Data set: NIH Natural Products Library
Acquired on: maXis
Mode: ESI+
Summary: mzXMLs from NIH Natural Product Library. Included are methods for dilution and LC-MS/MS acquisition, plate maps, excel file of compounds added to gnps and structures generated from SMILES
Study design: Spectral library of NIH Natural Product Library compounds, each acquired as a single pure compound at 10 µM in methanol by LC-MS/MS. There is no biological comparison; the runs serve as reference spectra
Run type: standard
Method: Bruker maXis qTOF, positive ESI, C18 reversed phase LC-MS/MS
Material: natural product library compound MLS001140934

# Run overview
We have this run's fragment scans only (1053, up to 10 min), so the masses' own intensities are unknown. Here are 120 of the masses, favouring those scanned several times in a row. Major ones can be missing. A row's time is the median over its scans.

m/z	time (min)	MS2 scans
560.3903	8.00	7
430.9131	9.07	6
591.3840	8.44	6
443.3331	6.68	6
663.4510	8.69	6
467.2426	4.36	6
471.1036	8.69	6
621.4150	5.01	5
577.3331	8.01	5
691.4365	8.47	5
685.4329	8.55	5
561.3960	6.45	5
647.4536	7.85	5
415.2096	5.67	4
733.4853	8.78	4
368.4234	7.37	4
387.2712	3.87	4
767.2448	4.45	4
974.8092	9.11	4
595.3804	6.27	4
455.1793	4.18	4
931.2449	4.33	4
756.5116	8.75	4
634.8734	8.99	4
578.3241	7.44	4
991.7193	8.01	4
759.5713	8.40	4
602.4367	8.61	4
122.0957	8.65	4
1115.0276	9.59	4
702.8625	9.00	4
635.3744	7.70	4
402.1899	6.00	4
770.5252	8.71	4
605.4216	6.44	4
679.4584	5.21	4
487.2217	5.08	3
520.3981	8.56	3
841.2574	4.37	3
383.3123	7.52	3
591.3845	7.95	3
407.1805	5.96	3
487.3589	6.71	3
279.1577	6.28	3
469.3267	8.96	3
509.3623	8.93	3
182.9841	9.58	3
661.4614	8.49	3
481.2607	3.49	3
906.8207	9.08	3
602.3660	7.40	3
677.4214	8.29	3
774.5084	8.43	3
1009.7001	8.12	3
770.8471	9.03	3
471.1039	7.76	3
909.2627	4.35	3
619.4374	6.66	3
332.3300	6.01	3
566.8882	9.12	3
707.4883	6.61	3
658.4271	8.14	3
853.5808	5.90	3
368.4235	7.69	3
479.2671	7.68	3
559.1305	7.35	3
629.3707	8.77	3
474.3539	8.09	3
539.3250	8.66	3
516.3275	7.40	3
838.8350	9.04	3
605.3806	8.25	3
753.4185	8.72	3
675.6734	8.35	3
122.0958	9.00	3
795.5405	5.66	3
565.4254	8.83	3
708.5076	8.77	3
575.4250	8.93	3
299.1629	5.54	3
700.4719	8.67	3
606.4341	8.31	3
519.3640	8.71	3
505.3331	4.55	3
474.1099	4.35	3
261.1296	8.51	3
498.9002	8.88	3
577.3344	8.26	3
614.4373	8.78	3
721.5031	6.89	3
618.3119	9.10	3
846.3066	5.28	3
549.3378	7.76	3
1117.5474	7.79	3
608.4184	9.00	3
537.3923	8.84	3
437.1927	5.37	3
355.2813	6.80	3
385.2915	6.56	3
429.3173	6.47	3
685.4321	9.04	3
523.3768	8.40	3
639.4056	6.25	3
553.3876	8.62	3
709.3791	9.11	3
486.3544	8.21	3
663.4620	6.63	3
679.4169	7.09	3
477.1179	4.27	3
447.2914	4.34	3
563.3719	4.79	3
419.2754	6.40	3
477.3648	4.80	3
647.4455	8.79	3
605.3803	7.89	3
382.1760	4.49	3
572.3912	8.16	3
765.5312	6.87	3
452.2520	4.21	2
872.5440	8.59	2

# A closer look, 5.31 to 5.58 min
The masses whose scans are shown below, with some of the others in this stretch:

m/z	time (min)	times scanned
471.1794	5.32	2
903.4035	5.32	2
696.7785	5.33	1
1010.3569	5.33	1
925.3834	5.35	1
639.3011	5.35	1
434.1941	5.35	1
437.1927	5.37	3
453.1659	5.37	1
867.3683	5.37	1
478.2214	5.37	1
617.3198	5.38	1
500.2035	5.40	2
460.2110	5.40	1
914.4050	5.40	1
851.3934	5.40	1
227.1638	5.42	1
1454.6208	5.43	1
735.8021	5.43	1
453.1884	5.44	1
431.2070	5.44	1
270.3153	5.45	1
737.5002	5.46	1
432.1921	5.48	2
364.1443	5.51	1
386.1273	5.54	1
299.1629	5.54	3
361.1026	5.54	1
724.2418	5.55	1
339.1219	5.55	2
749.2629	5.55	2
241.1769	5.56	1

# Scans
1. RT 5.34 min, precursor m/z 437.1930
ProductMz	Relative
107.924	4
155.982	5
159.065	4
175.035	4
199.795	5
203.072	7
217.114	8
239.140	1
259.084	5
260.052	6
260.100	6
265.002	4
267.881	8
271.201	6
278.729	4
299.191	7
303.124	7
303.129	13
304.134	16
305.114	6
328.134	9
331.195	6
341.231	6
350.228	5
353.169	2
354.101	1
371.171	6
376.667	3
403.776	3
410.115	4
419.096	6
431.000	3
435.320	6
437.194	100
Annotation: Best ion formula, uncertain: C24H30NaO6+. A better scan would help confirm this.

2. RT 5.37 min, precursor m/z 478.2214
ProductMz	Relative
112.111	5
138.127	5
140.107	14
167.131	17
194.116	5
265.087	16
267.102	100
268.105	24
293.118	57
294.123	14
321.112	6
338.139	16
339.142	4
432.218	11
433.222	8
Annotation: [M+H]+ of 4-[[[(2S)-2-(6-ethyl-2-oxo-4-phenylchromen-7-yl)oxypropanoyl]amino]methyl]cyclohexane-1-carboxylic acid (C28H31NO6); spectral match. CCc1cc2c(-c3ccccc3)cc(=O)oc2cc1OC(C)C(=O)NCC1CCC(C(=O)O)CC1.
Peak assignments:
112.111: C7H14N+
138.127: C9H16N+
140.107: C8H14NO+
265.087: C17H13O3+ from *Oc1cc2oc(=O)cc(-c3ccccc3)c2cc1CC
267.102: C17H15O3+ from *Oc1cc2oc(=O)cc(-c3ccccc3)c2cc1CC
293.118: C19H17O3+ from *C(C)Oc1cc2oc(=O)cc(-c3ccccc3)c2cc1CC
321.112: C20H17O4+ from *C(=O)C(C)Oc1cc2oc(=O)cc(-c3ccccc3)c2cc1CC
338.139: C20H20NO4+ from *NC(=O)C(C)Oc1cc2oc(=O)cc(-c3ccccc3)c2cc1CC
432.218: C27H30NO4+

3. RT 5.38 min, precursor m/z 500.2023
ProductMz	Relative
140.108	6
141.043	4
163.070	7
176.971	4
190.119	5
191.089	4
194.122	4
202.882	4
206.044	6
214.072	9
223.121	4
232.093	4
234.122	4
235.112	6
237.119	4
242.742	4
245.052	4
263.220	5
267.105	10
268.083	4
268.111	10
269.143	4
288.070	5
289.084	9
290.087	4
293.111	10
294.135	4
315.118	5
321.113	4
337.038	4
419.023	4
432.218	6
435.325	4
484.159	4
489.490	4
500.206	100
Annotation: Comes out with scan 2, and the two masses fit one molecule, C28H31NO6, as [M+H]+ there and [M+Na]+ here. That would make the ion C28H31NNaO6+.
Peak assignments:
140.108: C8H14NO+
190.119: C10H17NNaO+
214.072: C9H12NO5+
232.093: C11H15NNaO3+
500.206: C28H31NNaO6+ (precursor)

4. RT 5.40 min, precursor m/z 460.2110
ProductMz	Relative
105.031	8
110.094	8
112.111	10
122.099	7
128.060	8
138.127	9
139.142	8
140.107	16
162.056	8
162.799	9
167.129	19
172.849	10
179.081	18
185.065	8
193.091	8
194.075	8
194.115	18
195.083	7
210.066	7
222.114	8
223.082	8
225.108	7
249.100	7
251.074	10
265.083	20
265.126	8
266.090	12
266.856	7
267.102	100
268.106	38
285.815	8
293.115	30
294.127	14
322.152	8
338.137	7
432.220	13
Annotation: Comes out with scan 2, and the two masses fit one molecule, C28H31NO6, as [M+H]+ there and [M+H-H2O]+ here. The ion is then C28H30NO5+.
Peak assignments:
112.111: C7H14N+
138.127: C9H16N+
140.107: C8H14NO+
162.056: C9H8NO2+
195.083: C14H11O+
222.114: C12H16NO3+
265.126: C18H17O2+
267.102: C17H15O3+
293.115: C19H17O3+
294.127: C22H16N+
338.137: C20H20NO4+
432.220: C27H30NO4+

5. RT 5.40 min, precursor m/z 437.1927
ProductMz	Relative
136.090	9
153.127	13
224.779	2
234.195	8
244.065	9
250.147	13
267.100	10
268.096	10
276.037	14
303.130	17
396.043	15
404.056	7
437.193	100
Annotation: Best ion formula, uncertain: C24H30NaO6+. A better scan would help confirm this.

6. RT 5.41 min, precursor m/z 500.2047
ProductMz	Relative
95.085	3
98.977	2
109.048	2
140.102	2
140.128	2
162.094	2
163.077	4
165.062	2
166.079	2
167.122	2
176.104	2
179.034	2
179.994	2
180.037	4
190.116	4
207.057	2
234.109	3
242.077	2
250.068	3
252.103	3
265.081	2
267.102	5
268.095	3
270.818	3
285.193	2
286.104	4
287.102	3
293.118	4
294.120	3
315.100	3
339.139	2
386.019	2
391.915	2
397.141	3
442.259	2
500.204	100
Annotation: Elutes with scan 2, and the two masses fit one molecule, C28H31NO6, as [M+H]+ there and [M+Na]+ here. From this scan alone: [M+Na]+ of C28H31NO6, probably CCc1cc2c(-c3ccccc3)cc(=O)oc2cc1OC(C)C(=O)NCC1CCC(C(=O)O)CC1. Another ion of the same compound would help confirm this.
Peak assignments:
109.048: C3H9O4+
163.077: C10H11O2+
176.104: C9H15NNaO+
179.034: C9H7O4+
234.109: C11H17NNaO3+
286.104: C14H17NNaO4+
287.102: C18H16NaO2+
500.204: C28H31NNaO6+ (precursor)

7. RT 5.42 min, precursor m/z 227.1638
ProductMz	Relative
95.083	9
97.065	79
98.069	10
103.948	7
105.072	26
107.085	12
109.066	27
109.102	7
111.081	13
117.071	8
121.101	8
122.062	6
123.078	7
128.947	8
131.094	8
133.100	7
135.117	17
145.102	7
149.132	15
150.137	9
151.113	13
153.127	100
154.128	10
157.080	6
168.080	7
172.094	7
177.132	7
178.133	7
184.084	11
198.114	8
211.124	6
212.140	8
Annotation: Likely formula C13H22O3 ([M+H]+, ion C13H23O3+).
Chance of each structure for C13H22O3 [M+H]+:
Methyl dihydrojasmonate, CCCCCC1C(=O)CCC1CC(=O)OC (25%)
(3-oxo-2-pentylcyclopentyl) propanoate, CCCCCC1C(=O)CCC1OC(=O)CC (9%)
methyl 2-(2-butyl-4-methyl-3-oxocyclopentyl)acetate, CCCCC1C(=O)C(C)CC1CC(=O)OC (6%)
none of these (60%)
Peak assignments:
97.065: C6H9O+
105.072: C8H9+
107.085: C8H11+
109.066: C7H9O+
109.102: C8H13+
111.081: C7H11O+
117.071: C9H9+
121.101: C9H13+
133.100: C10H13+
135.117: C10H15+
145.102: C11H13+
149.132: C11H17+
151.113: C10H15O+
153.127: C10H17O+

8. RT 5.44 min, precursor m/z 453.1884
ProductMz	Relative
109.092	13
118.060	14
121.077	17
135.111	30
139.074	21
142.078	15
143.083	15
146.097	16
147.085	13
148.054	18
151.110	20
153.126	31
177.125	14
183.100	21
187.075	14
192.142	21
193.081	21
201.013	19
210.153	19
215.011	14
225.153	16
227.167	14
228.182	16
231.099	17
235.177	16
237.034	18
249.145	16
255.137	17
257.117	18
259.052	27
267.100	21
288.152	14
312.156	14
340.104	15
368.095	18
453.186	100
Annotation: Ion formula C25H26N4NaO3+; adduct and structure open. Likely class: Carboxylic acids and derivatives. Another ion of the same compound would help confirm this.
Peak assignments:
118.060: C3H8N3O2+
121.077: C7H9N2+
135.111: C5H15N2O2+
146.097: C10H12N+
183.100: C8H16NaO3+
231.099: C12H16NaO3+
288.152: C19H18N3+
340.104: C19H15N3NaO2+
453.186: C25H26N4NaO3+ (precursor)

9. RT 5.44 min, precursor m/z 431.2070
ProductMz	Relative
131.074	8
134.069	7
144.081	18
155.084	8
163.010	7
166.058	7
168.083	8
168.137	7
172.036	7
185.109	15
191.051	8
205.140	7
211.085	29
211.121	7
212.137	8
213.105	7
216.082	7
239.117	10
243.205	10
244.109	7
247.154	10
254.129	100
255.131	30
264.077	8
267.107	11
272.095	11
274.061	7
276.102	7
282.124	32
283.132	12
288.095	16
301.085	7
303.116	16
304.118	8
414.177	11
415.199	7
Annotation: [M+H]+ of C25H26N4O3; a weak lead is CCc1ccc(NC(=O)C(C)N2C(=O)N3CCc4c([nH]c5ccccc45)C3(C)C2=O)cc1 or something close to it. Likely class: Carboxylic acids and derivatives.
Peak assignments:
144.081: C10H10N+
185.109: C12H13N2+
213.105: C13H13N2O+
216.082: C16H10N+
239.117: C15H15N2O+
244.109: C13H14N3O2+
247.154: C13H19N4O+
254.129: C15H16N3O+
264.077: C15H10N3O2+
276.102: C18H14NO2+
282.124: C16H16N3O2+
283.132: C18H19O3+
301.085: C20H13O3+
414.177: C25H24N3O3+

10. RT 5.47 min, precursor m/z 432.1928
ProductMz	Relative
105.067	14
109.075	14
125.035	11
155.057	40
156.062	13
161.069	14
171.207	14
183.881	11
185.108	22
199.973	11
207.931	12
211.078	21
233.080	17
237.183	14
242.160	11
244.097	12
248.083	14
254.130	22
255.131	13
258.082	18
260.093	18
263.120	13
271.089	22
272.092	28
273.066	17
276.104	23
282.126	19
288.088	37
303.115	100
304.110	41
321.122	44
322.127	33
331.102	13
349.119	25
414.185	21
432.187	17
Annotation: Best ion formula, uncertain: C25H26N3O4+.
Peak assignments:
105.067: C3H9N2O2+
109.075: C6H9N2+
125.035: C5H5N2O2+
185.108: C12H13N2+
211.078: C14H11O2+
233.080: C13H13O4+
244.097: C14H14NO3+
248.083: C15H10N3O+
254.130: C15H16N3O+
260.093: C14H14NO4+
263.120: C17H15N2O+
271.089: C18H11N2O+
272.092: C15H14NO4+
273.066: C17H9N2O2+
276.104: C18H14NO2+
321.122: C19H17N2O3+
322.127: C23H16NO+
349.119: C20H17N2O4+
414.185: C25H24N3O3+

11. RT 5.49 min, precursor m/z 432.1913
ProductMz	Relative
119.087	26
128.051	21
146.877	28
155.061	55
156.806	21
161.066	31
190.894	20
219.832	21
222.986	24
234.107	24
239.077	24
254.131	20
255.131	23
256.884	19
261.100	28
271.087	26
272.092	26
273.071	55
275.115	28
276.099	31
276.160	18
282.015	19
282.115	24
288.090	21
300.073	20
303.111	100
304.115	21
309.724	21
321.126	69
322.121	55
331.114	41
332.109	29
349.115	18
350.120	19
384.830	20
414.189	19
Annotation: Best ion formula, uncertain: C25H26N3O4+.
Peak assignments:
119.087: C9H11+
128.051: C9H6N+
155.061: C10H7N2+
254.131: C15H16N3O+
271.087: C18H11N2O+
272.092: C15H14NO4+
276.099: C13H14N3O4+
282.115: C17H16NO3+
303.111: C19H15N2O2+
332.109: C24H14NO+
350.120: C24H16NO2+

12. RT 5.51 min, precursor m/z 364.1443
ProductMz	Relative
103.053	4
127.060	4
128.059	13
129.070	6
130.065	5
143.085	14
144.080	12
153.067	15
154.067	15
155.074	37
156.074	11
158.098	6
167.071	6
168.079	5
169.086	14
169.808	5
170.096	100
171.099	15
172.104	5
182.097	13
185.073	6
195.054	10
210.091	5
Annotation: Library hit: CCC1c2[nH]c3ccccc3c2Cc2c(O)n(-c3ccc(F)cc3)c(=O)n21; C21H18FN3O2; [M+H]+.
Peak assignments:
103.053: C8H7+
144.080: C10H10N+
153.067: C7H9N2O2+
168.079: C7H10N3O2+
195.054: C12H7N2O+

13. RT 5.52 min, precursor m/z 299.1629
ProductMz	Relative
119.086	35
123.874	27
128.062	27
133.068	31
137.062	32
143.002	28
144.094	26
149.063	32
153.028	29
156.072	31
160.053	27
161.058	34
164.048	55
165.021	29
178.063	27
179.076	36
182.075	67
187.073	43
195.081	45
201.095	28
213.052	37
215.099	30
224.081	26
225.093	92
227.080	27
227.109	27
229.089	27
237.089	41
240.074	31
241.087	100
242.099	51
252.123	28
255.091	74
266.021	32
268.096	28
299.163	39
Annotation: Best ion formula, uncertain: C19H23O3+. Much of the strong signal is not assigned to this ion.

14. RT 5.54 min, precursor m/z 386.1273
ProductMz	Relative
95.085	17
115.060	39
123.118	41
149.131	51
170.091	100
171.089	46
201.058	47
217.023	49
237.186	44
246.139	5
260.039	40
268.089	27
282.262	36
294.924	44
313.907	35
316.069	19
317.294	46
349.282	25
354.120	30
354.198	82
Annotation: Elutes with scan 12, and together they fit one molecule, C21H18FN3O2, as [M+H]+ there and [M+Na]+ here. The ion is then C21H18FN3NaO2+.

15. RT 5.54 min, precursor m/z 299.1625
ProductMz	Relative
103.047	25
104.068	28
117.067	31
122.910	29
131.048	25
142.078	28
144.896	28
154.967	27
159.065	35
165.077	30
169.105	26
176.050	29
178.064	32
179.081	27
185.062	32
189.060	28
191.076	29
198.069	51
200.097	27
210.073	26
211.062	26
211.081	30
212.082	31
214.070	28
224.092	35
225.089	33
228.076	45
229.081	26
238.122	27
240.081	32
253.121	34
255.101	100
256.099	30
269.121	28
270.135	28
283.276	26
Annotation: Best ion formula, uncertain: C19H23O3+. A better scan would help confirm this. Much of the strong signal is not assigned to this ion.

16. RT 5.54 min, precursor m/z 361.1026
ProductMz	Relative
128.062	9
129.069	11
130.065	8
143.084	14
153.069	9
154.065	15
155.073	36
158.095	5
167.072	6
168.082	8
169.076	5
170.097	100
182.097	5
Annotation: Best ion formula, uncertain: C20H18NaO5+. Another ion of the same compound would help confirm this. Much of the strong signal is not assigned to this ion.

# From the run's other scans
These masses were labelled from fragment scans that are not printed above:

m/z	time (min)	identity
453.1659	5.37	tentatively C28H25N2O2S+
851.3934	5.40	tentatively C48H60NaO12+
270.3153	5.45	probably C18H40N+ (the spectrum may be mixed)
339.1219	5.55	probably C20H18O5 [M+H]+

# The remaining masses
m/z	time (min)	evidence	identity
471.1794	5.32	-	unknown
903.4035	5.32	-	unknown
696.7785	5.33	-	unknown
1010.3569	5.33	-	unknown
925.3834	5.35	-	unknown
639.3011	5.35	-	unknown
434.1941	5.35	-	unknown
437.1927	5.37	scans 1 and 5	tentatively C24H30NaO6+
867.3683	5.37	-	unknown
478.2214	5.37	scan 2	putatively 4-[[[(2S)-2-(6-ethyl-2-oxo-4-phenylchromen-7-yl)oxypropanoyl]amino]methyl]cyclohexane-1-carboxylic acid, C28H31NO6 [M+H]+
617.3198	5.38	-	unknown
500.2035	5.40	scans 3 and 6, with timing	likely CCc1cc2c(-c3ccccc3)cc(=O)oc2cc1OC(C)C(=O)NCC1CCC(C(=O)O)CC1, C28H31NO6 [M+Na]+, though it may just be [M+Na]+ of the molecule that gives 478.2214 (C28H31NO6)
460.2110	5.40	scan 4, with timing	probably [M+H-H2O]+ of the molecule that gives 478.2214 (C28H31NO6)
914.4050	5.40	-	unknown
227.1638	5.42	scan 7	probably C13H22O3 [M+H]+
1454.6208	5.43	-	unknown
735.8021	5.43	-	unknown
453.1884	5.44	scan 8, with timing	probably [M+Na]+ of the molecule that gives 431.2070 (C25H26N4O3)
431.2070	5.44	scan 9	tentatively CCc1ccc(NC(=O)C(C)N2C(=O)N3CCc4c([nH]c5ccccc45)C3(C)C2=O)cc1 or an isomer, C25H26N4O3 [M+H]+
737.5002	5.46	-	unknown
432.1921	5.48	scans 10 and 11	tentatively C25H26N3O4+
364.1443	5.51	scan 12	putatively CCC1c2[nH]c3ccccc3c2Cc2c(O)n(-c3ccc(F)cc3)c(=O)n21, C21H18FN3O2 [M+H]+
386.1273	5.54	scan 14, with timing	probably [M+Na]+ of the molecule that gives 364.1443 (C21H18FN3O2)
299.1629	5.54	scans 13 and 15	tentatively C19H23O3+ (the spectrum may be mixed)
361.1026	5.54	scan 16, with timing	probably [M+Na]+ of the molecule that gives 339.1219 (C20H18O5)
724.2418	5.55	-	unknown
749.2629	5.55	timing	probably [2M+Na]+ of the molecule that gives 364.1443 (C21H18FN3O2)
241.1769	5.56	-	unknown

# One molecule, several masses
- At 5.37 min, 2 masses probably come from one molecule, putatively 4-[[[(2S)-2-(6-ethyl-2-oxo-4-phenylchromen-7-yl)oxypropanoyl]amino]methyl]cyclohexane-1-carboxylic acid (C28H31NO6): 478.2214 [M+H]+ and 460.2110 [M+H-H2O]+.
- At 5.44 min, 2 masses probably come from one molecule, tentatively CCc1ccc(NC(=O)C(C)N2C(=O)N3CCc4c([nH]c5ccccc45)C3(C)C2=O)cc1 or an isomer (C25H26N4O3): 431.2070 [M+H]+ and 453.1884 [M+Na]+.
- At 5.51 min, 3 masses probably come from one molecule, putatively CCC1c2[nH]c3ccccc3c2Cc2c(O)n(-c3ccc(F)cc3)c(=O)n21 (C21H18FN3O2): 364.1443 [M+H]+, 386.1273 [M+Na]+ and 749.2629 [2M+Na]+.
- At 5.55 min, 2 masses probably come from one molecule, C20H18O5: 339.1219 [M+H]+ and 361.1026 [M+Na]+.